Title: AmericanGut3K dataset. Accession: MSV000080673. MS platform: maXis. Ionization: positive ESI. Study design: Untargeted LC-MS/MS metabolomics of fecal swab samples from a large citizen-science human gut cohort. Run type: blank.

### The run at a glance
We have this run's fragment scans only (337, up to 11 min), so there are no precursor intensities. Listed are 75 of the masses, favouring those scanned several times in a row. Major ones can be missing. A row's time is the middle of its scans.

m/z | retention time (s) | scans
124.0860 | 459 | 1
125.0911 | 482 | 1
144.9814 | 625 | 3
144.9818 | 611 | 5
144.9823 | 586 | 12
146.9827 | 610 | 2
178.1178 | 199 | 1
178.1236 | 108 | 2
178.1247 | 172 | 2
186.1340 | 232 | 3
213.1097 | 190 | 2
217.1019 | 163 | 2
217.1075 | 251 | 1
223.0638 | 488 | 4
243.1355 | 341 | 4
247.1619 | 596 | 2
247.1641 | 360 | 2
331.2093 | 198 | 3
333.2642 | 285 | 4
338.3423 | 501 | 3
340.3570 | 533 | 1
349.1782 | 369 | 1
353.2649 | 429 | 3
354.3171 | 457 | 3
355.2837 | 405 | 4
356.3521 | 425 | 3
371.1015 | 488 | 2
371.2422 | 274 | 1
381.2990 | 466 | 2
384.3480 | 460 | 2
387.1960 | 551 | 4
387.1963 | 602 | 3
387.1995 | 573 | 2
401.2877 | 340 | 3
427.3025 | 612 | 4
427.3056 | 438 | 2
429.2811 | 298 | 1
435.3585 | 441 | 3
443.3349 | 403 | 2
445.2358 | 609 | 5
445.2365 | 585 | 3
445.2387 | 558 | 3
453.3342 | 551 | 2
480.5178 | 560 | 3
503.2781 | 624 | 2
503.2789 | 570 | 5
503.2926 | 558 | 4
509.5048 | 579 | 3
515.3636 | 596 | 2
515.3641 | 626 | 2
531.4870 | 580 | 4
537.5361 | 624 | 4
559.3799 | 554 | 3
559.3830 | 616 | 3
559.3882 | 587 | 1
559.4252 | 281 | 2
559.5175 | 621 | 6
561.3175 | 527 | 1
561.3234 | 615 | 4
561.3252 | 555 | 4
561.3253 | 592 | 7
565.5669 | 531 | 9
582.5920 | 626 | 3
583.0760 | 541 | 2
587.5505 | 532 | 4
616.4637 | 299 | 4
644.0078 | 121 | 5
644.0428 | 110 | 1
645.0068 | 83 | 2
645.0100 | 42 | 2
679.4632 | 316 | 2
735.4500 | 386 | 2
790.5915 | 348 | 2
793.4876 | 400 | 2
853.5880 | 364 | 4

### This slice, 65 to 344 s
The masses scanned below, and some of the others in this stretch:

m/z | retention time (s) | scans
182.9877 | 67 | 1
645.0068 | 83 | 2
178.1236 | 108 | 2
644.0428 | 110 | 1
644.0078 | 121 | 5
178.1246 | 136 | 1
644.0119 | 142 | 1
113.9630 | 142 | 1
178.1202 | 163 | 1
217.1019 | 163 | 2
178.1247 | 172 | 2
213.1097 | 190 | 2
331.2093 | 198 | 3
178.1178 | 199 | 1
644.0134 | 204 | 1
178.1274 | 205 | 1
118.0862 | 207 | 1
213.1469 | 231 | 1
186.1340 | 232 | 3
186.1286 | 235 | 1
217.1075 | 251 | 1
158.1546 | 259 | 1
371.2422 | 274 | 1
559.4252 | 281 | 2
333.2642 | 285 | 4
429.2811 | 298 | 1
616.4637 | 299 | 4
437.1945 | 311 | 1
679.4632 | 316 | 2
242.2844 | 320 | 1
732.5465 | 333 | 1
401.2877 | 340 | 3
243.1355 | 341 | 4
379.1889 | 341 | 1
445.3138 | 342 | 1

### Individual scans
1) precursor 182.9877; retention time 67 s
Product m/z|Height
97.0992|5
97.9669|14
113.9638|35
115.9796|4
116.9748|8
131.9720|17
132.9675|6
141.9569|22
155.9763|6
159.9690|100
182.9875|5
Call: Likely inorganic or metal-containing ion.

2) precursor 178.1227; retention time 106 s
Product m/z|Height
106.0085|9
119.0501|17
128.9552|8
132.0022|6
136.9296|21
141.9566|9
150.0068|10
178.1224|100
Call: Tentative composition C11H16NO+.

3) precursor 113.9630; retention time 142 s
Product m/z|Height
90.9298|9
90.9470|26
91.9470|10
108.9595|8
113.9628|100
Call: Likely inorganic or metal-containing ion. A better scan would help confirm this.

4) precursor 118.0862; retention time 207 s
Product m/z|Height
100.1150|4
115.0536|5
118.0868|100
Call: Tentative composition C5H12NO2+. A better scan would help confirm this.

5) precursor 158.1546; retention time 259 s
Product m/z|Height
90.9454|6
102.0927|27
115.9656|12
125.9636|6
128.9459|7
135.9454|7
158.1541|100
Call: Tentative composition C9H20NO+. A better scan would help confirm this.

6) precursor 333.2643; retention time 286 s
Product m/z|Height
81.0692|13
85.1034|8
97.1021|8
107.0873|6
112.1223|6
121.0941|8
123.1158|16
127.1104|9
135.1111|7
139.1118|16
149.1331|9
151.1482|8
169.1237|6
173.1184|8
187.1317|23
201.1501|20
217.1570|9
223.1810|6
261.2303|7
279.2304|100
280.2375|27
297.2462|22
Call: Tentative composition C18H37O5+. Class: Fatty Acyls.
Assigned peaks:
- 81.0692 C6H9+
- 123.1158 C9H15+
- 127.1104 C8H15O+
- 139.1118 C9H15O+
- 149.1331 C11H17+
- 151.1482 C11H19+
- 187.1317 C10H19O3+
- 217.1570 C15H21O+
- 279.2304 C18H31O2+ (loss of 3 H2O)

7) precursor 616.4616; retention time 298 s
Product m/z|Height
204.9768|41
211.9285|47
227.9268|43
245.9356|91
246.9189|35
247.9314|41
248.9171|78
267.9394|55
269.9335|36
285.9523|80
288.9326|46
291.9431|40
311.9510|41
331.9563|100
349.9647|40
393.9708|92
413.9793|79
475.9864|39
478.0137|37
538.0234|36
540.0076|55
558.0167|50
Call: Tentative composition C30H66NO11+. A better scan would help confirm this. Much of the strong signal is not assigned to this ion.

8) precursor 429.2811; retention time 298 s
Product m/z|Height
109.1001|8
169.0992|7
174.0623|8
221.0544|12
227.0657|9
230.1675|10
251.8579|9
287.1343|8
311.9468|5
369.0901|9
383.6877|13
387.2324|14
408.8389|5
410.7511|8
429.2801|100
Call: Tentative composition C21H42NaO7+. Another ion of the same compound would help confirm this.

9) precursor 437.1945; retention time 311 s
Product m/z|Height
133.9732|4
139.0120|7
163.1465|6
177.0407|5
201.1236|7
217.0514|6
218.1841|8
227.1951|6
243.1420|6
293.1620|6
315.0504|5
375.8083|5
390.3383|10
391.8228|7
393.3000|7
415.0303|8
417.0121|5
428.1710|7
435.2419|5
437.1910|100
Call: Tentative composition C24H30NaO6+. A better scan would help confirm this.

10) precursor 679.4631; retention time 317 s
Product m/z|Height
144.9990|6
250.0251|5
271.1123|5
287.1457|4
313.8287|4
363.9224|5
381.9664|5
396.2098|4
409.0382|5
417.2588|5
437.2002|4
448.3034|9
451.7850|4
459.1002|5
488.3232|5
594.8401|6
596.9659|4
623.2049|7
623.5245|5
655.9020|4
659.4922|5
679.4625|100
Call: Tentative composition C33H68NaO12+. Another ion of the same compound would help confirm this.

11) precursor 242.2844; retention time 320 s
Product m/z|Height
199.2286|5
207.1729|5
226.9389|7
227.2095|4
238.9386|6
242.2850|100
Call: Composition C16H36N+; not identified further.

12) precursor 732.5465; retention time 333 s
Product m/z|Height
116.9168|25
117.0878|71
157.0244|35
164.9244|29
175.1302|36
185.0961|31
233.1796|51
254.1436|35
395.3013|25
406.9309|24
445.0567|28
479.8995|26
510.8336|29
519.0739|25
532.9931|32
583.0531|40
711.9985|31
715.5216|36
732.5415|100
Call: Tentative composition C36H78NO13+. Much of the strong signal is not assigned to this ion.

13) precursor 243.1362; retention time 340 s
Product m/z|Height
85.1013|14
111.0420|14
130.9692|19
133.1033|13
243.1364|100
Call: Tentative composition C14H20NaO2+.

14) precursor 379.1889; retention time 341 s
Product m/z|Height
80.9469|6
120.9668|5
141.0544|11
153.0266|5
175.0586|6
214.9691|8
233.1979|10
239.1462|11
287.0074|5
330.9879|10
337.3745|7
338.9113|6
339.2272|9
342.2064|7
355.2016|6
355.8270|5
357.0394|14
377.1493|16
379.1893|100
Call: Tentative composition C22H28NaO4+. A better scan would help confirm this.

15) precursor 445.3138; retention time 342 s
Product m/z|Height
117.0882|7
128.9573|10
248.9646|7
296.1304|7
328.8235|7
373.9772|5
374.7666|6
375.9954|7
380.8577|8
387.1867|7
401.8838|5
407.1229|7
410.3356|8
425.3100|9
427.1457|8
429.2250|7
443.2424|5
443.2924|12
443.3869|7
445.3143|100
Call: Tentative composition C22H46NaO7+. Another ion of the same compound would help confirm this.

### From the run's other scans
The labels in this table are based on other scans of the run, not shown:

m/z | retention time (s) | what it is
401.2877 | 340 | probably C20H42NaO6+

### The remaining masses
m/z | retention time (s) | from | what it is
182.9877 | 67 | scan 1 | probably an inorganic or metal-containing ion
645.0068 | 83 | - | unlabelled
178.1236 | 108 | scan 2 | tentatively C11H16NO+
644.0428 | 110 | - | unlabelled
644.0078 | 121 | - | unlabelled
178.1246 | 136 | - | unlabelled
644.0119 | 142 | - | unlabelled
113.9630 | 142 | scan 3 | probably an inorganic or metal-containing ion
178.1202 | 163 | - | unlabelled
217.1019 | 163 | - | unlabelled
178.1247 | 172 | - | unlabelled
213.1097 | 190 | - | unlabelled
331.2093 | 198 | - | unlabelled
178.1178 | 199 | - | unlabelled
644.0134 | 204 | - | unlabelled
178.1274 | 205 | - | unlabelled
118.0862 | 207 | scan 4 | tentatively C5H12NO2+
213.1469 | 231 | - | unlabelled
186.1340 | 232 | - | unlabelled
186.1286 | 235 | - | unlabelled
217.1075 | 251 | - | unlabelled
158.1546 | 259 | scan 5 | tentatively C9H20NO+
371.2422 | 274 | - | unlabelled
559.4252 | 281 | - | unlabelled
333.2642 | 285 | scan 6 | tentatively C18H37O5+
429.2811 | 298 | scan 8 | tentatively C21H42NaO7+
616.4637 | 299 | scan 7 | tentatively C30H66NO11+ (the spectrum may be mixed)
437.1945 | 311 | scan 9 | tentatively C24H30NaO6+
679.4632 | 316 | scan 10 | tentatively C33H68NaO12+
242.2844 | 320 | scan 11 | probably C16H36N+
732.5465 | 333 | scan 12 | tentatively C36H78NO13+ (the spectrum may be mixed)
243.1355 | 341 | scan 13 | tentatively C14H20NaO2+
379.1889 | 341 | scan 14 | tentatively C22H28NaO4+
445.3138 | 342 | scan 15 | tentatively C22H46NaO7+